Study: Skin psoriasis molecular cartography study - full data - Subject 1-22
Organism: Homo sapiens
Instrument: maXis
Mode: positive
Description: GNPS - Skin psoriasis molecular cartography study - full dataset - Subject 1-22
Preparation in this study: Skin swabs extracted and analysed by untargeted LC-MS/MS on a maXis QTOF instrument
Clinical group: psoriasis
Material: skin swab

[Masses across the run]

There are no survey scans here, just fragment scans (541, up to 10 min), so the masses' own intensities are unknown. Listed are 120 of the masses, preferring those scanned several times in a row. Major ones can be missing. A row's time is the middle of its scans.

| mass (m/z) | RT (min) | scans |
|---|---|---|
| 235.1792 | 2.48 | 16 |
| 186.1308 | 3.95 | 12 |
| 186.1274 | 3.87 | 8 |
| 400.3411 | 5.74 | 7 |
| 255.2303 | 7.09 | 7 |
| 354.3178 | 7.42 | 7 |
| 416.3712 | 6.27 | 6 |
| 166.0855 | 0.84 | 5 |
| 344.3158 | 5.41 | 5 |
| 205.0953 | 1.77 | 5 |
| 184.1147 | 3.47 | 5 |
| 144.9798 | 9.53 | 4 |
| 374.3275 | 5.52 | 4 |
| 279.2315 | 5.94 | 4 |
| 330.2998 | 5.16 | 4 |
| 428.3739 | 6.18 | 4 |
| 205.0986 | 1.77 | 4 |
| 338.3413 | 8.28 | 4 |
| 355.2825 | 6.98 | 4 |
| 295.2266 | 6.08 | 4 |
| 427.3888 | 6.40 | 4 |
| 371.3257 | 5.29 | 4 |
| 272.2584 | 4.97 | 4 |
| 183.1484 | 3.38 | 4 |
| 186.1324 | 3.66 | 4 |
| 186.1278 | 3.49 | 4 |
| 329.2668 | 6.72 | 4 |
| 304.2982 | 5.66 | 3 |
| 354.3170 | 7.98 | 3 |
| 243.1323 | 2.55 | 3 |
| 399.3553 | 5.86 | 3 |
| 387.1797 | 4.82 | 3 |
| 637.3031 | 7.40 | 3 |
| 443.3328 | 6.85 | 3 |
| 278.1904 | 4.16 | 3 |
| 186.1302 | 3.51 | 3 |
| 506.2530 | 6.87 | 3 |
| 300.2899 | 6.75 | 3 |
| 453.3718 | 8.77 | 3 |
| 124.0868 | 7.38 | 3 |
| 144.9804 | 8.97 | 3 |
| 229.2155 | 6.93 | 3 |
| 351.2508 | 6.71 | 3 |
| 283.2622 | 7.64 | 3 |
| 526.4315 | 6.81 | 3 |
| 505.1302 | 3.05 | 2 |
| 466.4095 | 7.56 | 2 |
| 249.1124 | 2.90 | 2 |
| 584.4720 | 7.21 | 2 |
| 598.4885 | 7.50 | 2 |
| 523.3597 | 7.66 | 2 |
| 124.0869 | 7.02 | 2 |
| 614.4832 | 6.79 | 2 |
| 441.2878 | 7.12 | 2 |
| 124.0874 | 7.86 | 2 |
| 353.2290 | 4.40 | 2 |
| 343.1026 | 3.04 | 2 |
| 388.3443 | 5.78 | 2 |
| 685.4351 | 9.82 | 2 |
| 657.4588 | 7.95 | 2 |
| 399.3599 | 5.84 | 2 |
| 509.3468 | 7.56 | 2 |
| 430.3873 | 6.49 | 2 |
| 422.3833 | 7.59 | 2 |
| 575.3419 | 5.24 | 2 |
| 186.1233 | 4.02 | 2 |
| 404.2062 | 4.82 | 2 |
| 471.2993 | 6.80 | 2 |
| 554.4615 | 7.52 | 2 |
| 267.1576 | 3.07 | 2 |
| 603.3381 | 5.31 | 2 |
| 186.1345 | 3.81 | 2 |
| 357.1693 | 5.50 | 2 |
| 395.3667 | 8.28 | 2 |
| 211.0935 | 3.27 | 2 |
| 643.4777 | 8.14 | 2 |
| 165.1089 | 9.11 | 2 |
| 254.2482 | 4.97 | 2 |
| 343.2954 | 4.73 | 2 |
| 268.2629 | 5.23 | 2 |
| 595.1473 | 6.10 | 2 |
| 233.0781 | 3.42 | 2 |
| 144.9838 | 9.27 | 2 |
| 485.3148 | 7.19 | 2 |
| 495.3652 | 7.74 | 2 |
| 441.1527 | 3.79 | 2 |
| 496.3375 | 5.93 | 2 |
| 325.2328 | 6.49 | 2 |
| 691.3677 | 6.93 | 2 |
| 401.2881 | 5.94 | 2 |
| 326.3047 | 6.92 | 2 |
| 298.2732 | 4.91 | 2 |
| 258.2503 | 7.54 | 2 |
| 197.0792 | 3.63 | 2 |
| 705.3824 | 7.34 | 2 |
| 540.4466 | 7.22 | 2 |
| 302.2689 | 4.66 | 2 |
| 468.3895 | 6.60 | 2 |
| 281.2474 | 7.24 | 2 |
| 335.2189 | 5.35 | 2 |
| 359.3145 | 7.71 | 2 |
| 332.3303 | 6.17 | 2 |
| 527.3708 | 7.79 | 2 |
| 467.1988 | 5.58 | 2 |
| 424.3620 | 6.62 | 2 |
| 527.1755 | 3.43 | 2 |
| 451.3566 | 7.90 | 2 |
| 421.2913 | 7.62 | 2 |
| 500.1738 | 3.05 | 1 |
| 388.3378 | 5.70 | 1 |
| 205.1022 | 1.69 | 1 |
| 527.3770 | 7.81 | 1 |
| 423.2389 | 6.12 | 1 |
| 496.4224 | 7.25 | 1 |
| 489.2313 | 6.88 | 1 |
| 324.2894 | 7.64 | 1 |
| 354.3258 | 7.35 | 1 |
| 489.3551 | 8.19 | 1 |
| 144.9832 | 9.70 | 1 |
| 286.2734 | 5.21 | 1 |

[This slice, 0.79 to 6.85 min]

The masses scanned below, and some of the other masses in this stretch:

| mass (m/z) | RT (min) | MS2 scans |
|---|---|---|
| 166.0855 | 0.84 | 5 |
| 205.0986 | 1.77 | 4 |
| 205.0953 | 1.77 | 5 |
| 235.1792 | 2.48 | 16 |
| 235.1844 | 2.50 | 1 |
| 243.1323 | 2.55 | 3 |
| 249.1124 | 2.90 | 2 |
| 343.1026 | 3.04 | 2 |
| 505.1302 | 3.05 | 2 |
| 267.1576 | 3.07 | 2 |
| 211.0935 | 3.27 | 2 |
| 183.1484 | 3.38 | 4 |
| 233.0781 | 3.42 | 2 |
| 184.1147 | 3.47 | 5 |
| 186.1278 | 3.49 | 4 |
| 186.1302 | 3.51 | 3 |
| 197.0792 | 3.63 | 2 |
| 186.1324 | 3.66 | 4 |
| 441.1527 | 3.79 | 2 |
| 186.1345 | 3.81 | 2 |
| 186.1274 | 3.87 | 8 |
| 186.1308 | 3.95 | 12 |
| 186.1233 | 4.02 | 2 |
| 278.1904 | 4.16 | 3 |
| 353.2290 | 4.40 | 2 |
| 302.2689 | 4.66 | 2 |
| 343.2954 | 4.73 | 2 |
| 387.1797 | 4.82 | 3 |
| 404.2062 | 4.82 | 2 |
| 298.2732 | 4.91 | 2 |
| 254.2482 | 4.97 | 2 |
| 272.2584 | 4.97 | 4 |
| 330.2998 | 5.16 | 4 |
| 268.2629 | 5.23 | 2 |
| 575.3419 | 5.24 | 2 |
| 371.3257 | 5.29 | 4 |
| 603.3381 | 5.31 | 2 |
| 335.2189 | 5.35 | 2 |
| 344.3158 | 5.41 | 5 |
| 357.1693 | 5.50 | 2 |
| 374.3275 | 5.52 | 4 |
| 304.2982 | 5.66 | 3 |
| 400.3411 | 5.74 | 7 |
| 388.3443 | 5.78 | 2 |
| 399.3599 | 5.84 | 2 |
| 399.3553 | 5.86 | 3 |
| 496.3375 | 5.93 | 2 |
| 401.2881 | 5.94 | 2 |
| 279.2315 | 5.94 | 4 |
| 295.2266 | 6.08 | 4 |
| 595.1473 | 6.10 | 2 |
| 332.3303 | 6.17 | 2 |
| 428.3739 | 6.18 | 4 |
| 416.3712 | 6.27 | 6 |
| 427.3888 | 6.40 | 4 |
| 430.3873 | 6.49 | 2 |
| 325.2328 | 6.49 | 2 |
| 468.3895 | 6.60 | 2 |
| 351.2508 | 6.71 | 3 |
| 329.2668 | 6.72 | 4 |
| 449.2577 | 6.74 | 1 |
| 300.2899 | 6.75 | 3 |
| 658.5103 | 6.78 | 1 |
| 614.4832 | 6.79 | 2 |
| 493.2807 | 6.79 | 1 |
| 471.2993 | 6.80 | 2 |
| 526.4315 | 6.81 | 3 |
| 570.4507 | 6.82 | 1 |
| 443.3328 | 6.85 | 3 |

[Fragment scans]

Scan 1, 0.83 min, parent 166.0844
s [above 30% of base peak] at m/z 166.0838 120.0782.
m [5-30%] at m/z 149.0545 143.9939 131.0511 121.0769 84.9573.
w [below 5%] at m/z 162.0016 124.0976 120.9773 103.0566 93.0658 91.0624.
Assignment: C7H13NNaO2+; most likely C7H13NO2 as [M+Na]+. No structure assigned. This scan alone may not settle the call.
Candidates for C7H13NO2 [M+Na]+, with the chance of each: 3-(2-ethoxyethoxy)propanenitrile, CCOCCOCCC#N (0.14) | 1,3-dimethylpyrrolidine-2-carboxylic acid, CC1CCN(C)C1C(=O)O (0.05) | not listed (0.81)
Assigned peaks: 120.0782 = C6H11NNa+ (CH2O2 lost) | 166.0838 = precursor

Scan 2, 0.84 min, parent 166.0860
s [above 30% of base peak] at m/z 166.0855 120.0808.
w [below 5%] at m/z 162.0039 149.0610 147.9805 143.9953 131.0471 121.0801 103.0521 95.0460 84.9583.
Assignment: Phenylalanine, NC(Cc1ccccc1)C(=O)O; C9H11NO2, [M+H]+. No standard was run. Class: Carboxylic acids and derivatives. This scan alone may not settle the call.
Candidates for C9H11NO2 [M+H]+, with the chance of each: Phenylalanine, NC(Cc1ccccc1)C(=O)O (0.90) | not listed (0.10)
Assigned peaks: 120.0808 = C8H10N+ phenylalanine immonium | 166.0855 = precursor

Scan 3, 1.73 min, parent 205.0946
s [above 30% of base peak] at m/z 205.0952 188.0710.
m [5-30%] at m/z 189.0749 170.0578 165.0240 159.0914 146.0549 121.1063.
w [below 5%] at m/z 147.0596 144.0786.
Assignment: Tentative composition C9H14N2NaO2+. This ion alone may not settle the call.

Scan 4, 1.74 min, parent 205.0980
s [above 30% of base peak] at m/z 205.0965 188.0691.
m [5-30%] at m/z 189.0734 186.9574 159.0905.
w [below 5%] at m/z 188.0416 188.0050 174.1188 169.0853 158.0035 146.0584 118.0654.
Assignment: C11H13N2O2+; most likely C11H12N2O2 as [M+H]+. No structure assigned. This scan alone may not settle the call.
Candidates for C11H12N2O2 [M+H]+, with the chance of each: Tryptophan, NC(Cc1c[nH]c2ccccc12)C(=O)O (0.33) | 2-(1H-indol-3-ylmethylamino)acetic acid, O=C(O)CNCc1c[nH]c2ccccc12 (0.16) | not listed (0.51)
Assigned peaks: 118.0654 = C8H8N+ (C3H5NO2 lost) | 159.0905 = C10H11N2+ (CH2O2 lost) | 188.0691 = C11H10NO2+ (NH3 lost) | 205.0965 = precursor

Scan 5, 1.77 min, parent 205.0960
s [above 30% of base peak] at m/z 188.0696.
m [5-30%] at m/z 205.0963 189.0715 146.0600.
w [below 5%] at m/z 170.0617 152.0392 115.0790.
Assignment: [M+H]+ of C11H12N2O2; a weak lead is Tryptophan, NC(Cc1c[nH]c2ccccc12)C(=O)O or something close to it. This scan alone may not settle the call.
Candidates for C11H12N2O2 [M+H]+, with the chance of each: Tryptophan, NC(Cc1c[nH]c2ccccc12)C(=O)O (0.37) | not listed (0.63)
Assigned peaks: 146.0600 = C9H8NO+ (C2H5NO lost) | 188.0696 = C11H10NO2+ (NH3 lost) | 205.0963 = precursor

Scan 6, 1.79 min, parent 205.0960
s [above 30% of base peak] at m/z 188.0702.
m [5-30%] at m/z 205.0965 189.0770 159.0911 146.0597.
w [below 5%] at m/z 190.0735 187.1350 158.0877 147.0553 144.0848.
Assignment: Likely Tryptophan, NC(Cc1c[nH]c2ccccc12)C(=O)O (C11H12N2O2, [M+H]+). Class: Indoles and derivatives.
Candidates for C11H12N2O2 [M+H]+, with the chance of each: Tryptophan, NC(Cc1c[nH]c2ccccc12)C(=O)O (0.82) | not listed (0.18)
Assigned peaks: 146.0597 = C9H8NO+ (C2H5NO lost) | 159.0911 = C10H11N2+ tryptophan immonium | 188.0702 = C11H10NO2+ (NH3 lost) | 189.0770 = C11H11NO2+• | 205.0965 = precursor

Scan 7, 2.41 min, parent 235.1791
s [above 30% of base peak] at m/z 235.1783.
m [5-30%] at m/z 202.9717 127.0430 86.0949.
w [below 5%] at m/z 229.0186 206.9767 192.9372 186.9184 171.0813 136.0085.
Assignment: Tentative composition C14H23N2O+. This scan alone may not settle the call.

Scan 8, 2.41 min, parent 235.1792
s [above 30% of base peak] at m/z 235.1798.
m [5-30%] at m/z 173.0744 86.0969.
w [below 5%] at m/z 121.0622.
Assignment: C14H23N2O+; most likely C14H22N2O as [M+H]+. No structure assigned.
Assigned peaks: 86.0969 = C5H12N+ | 235.1798 = precursor

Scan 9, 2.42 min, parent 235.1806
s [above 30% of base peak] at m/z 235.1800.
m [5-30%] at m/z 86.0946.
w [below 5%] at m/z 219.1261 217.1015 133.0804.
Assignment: Tentative composition C14H23N2O+. This scan alone may not settle the call.

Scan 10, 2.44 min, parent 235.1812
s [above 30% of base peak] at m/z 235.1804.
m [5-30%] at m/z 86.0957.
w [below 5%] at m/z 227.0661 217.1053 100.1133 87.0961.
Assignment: C14H23N2O+; most likely C14H22N2O as [M+H]+. No structure assigned.
Assigned peaks: 86.0957 = C5H12N+ | 235.1804 = precursor

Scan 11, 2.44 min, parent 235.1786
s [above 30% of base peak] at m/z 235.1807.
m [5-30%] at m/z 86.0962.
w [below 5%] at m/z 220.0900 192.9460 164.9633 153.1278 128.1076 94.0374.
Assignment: C14H23N2O+; most likely C14H22N2O as [M+H]+. No structure assigned. This scan alone may not settle the call.
Assigned peaks: 86.0962 = C5H12N+ | 128.1076 = C7H14NO+ | 153.1278 = C10H17O+ (C4H6N2 lost) | 235.1807 = precursor

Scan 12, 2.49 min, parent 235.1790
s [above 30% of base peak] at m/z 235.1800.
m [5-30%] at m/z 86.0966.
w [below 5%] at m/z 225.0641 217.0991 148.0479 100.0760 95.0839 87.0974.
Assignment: C14H23N2O+; most likely C14H22N2O as [M+H]+. No structure assigned.
Assigned peaks: 86.0966 = C5H12N+ | 100.0760 = C5H10NO+ | 235.1800 = precursor

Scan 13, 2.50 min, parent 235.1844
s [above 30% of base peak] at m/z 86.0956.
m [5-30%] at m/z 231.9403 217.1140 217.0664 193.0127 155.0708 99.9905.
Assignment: Low-mass fragments fit 86.0956 C5H12N+.

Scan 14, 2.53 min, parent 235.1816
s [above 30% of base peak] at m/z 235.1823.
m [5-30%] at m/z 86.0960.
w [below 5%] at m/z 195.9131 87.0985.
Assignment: Tentative composition C14H23N2O+.
Assigned peaks: 86.0960 = C5H12N+ | 235.1823 = precursor

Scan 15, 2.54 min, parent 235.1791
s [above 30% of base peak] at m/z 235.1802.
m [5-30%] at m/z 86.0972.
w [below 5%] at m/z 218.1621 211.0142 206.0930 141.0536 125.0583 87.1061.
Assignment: Tentative composition C14H23N2O+.
Assigned peaks: 86.0972 = C5H12N+ | 235.1802 = precursor

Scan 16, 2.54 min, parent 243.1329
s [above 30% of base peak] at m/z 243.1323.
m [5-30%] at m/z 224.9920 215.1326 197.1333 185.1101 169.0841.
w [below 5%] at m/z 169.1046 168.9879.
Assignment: Composition C11H19N2O4+; not identified further. This scan alone may not settle the call.

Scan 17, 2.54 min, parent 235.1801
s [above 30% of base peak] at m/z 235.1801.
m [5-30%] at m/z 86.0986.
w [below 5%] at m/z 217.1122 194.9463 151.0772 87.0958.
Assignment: C14H23N2O+; most likely C14H22N2O as [M+H]+. No structure assigned.

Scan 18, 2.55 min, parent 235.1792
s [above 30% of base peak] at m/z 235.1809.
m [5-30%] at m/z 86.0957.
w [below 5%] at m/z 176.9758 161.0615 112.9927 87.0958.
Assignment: C14H23N2O+; most likely C14H22N2O as [M+H]+. No structure assigned.
Assigned peaks: 86.0957 = C5H12N+ | 235.1809 = precursor

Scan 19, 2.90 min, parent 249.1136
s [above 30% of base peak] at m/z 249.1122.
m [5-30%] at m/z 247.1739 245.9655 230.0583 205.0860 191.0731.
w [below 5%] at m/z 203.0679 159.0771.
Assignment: Tentative composition C14H17O4+. This scan alone may not settle the call.

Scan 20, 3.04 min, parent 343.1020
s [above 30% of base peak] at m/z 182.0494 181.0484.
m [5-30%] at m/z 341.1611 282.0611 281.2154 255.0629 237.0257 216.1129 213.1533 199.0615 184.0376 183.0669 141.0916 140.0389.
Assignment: Tentative composition C15H19O9+. This scan alone may not settle the call.

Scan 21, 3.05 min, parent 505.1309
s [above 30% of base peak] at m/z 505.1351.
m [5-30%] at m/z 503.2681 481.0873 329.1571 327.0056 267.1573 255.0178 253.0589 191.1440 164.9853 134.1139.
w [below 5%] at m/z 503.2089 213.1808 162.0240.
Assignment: Tentative composition C22H26NaO12+. This scan alone may not settle the call.

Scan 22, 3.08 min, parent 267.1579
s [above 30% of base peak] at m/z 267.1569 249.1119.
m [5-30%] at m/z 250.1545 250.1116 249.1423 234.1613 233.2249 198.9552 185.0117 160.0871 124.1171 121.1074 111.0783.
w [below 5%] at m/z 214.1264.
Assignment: Composition C15H23O4+; not identified further. This scan alone may not settle the call.

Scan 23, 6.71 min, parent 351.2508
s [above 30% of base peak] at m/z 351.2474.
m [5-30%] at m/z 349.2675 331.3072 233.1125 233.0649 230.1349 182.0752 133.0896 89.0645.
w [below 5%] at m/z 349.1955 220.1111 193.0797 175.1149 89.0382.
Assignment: Tentative composition C19H36NaO4+. This ion alone may not settle the call.

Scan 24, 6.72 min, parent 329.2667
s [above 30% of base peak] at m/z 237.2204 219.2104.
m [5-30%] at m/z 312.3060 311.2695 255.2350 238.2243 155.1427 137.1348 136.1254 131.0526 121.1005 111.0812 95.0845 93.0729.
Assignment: Tentative composition C19H37O4+.
Assigned peaks: 95.0845 = C7H11+ | 111.0812 = C7H11O+ | 121.1005 = C9H13+ | 155.1427 = C10H19O+ | 219.2104 = C16H27+ | 237.2204 = C16H29O+ (C3H8O3 lost)

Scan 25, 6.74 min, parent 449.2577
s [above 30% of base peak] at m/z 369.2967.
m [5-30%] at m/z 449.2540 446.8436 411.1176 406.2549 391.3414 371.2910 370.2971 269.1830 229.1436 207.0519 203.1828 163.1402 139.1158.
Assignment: [M+Na]+ of C20H42O7S; a weak lead is 2-[2-(2-tetradecoxyethoxy)ethoxy]ethyl hydrogen sulfate, CCCCCCCCCCCCCCOCCOCCOCCOS(=O)(=O)O or something close to it. This scan alone may not settle the call.
Assigned peaks: 203.1828 = C12H27S+ | 229.1436 = C12H21O4+ | 369.2967 = C20H42NaO4+ (SO3 lost) | 449.2540 = precursor

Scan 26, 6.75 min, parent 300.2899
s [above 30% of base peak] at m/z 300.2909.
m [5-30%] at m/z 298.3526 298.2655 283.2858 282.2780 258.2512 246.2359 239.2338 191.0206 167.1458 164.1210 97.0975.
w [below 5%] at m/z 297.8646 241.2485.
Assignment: C18H38NO2+; most likely C18H37NO2 as [M+H]+. No structure assigned.

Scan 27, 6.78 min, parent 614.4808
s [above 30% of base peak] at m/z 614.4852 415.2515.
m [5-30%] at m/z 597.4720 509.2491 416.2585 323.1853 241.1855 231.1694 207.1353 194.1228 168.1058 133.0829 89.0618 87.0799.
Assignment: Tentative composition C31H68NO10+. This scan alone may not settle the call.

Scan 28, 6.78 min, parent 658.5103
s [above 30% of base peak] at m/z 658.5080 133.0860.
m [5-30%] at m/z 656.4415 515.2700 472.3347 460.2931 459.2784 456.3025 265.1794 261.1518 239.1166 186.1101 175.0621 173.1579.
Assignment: Tentative composition C33H72NO11+. This scan alone may not settle the call.

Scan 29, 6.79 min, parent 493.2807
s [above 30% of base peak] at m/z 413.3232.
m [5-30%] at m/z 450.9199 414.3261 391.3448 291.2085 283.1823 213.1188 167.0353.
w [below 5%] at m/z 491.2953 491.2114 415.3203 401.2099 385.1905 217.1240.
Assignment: [M+Na]+ of C22H46O8S; a weak lead is CCCCCCCCCCCCCCOCCOCCOCCOCCOS(=O)(=O)O or something close to it. Class: Organic sulfuric acids and derivatives. This scan alone may not settle the call.
Assigned peaks: 413.3232 = C22H46NaO5+ (SO3 lost)

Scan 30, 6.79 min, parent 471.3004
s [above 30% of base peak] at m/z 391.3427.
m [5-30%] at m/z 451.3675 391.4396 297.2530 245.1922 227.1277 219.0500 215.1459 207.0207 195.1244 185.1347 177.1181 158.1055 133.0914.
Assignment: Appears at about the same time as scan 29, and together they fit one molecule, C22H46O8S, as [M+Na]+ there and [M+H]+ here. The ion is then C22H47O8S+.

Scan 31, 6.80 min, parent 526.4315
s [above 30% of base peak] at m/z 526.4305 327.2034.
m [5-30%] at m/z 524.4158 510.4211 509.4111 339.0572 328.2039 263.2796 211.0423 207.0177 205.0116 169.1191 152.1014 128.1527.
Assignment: C27H60NO8+; most likely C27H56O8 as [M+NH4]+. No structure assigned. This scan alone may not settle the call.
Candidates for C27H56O8 [M+NH4]+, with the chance of each: CCCCCCCCCCCCCOCCOCCOCCOCCOCCOCCOCCO (0.18) | CC(C)CCCCCCCCCCOCCOCCOCCOCCOCCOCCOCCO (0.13) | not listed (0.69)
Assigned peaks: 327.2034 = C14H31O8+ | 526.4305 = precursor

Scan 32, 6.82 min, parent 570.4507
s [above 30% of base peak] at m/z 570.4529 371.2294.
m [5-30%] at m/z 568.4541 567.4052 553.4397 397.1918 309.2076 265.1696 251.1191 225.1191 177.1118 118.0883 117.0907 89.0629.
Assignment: Tentative composition C36H60NO4+.

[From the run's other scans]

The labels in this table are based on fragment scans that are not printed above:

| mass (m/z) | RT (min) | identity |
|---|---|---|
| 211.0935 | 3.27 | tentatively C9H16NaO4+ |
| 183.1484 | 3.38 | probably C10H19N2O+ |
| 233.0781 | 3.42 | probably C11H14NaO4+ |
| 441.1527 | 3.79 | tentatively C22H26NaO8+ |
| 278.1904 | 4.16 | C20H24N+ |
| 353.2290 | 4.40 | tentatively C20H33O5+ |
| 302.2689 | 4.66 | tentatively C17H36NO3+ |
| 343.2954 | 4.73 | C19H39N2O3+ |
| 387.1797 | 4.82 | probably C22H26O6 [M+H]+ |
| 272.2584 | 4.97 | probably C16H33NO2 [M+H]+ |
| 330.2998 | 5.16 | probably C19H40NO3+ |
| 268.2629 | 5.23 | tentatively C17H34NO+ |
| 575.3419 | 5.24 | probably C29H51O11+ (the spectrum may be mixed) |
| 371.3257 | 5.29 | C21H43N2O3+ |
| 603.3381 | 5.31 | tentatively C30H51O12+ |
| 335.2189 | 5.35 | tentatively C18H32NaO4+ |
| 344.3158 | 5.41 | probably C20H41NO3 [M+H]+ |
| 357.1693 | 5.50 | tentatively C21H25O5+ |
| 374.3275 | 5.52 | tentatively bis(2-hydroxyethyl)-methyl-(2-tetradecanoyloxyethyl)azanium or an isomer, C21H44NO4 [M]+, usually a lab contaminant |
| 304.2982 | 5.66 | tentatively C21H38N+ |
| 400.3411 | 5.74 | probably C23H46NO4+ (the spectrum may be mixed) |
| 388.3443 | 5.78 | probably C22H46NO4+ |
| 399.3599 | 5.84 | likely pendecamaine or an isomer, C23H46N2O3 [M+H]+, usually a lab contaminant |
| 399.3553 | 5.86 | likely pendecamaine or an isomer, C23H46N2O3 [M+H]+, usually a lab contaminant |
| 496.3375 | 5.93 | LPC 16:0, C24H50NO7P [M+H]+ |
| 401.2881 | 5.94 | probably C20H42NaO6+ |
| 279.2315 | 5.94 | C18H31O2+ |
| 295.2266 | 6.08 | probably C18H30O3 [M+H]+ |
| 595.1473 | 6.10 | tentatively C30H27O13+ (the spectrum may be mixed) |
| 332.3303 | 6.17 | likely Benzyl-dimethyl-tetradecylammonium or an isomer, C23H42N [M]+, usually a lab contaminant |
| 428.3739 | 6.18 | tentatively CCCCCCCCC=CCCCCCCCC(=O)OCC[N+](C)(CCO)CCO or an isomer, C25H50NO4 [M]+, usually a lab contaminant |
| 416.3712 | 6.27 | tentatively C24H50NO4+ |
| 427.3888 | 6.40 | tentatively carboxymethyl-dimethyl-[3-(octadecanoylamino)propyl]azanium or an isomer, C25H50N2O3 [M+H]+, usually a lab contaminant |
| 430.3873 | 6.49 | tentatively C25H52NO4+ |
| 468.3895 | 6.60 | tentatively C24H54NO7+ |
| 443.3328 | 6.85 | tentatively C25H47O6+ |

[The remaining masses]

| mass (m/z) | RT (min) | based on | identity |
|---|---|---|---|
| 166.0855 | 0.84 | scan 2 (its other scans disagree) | likely Phenylalanine, C9H11NO2 [M+H]+ |
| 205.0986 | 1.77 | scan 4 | probably C11H12N2O2 [M+H]+ |
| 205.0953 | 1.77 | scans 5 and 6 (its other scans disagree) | likely Tryptophan, C11H12N2O2 [M+H]+ |
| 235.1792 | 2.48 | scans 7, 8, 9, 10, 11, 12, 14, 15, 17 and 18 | probably C14H22N2O [M+H]+ |
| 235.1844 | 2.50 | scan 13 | unknown |
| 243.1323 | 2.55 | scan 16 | probably C11H19N2O4+ |
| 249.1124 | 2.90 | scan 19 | tentatively C14H17O4+ |
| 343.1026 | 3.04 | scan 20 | tentatively C15H19O9+ |
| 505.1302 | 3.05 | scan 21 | tentatively C22H26NaO12+ |
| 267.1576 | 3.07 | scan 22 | probably C15H23O4+ |
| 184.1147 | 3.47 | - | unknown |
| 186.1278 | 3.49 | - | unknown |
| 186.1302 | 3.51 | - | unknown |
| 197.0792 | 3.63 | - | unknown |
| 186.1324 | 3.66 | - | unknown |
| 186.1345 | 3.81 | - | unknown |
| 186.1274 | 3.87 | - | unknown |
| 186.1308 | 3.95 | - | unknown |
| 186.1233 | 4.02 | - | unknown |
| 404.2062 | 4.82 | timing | probably [M+NH4]+ of the molecule that gives 387.1797 (C22H26O6) |
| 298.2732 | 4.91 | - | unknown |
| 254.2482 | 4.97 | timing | probably [M+H-H2O]+ of the molecule that gives 272.2584 (C16H33NO2) |
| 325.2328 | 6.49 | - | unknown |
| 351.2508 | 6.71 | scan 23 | tentatively C19H36NaO4+ |
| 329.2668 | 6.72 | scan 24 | tentatively C19H37O4+ |
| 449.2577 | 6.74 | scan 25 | tentatively 2-[2-(2-tetradecoxyethoxy)ethoxy]ethyl hydrogen sulfate or an isomer, C20H42O7S [M+Na]+, usually a lab contaminant |
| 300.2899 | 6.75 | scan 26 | probably C18H37NO2 [M+H]+ |
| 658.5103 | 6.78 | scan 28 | tentatively C33H72NO11+, in a PEG-type series, so probably a contaminant |
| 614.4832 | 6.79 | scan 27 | tentatively C31H68NO10+, in a PEG-type series, so probably a contaminant |
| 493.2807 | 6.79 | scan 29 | tentatively CCCCCCCCCCCCCCOCCOCCOCCOCCOS(=O)(=O)O or an isomer, C22H46O8S [M+Na]+, usually a lab contaminant |
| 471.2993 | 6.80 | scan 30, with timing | probably [M+H]+ of the molecule that gives 493.2807 (tentatively CCCCCCCCCCCCCCOCCOCCOCCOCCOS(=O)(=O)O or an isomer), usually a lab contaminant |
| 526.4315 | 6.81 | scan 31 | probably C27H56O8 [M+NH4]+, in a PEG-type series, so probably a contaminant |
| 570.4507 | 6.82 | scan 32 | tentatively C36H60NO4+ |

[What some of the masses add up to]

- At 4.82 min, 2 masses probably come from one molecule, C22H26O6: 387.1797 [M+H]+ and 404.2062 [M+NH4]+.
- At 4.97 min, 2 masses probably come from one molecule, C16H33NO2: 272.2584 [M+H]+ and 254.2482 [M+H-H2O]+.
- At 6.79 min, 2 masses probably come from one molecule, tentatively CCCCCCCCCCCCCCOCCOCCOCCOCCOS(=O)(=O)O or an isomer (C22H46O8S), usually a lab contaminant: 493.2807 [M+Na]+ and 471.2993 [M+H]+.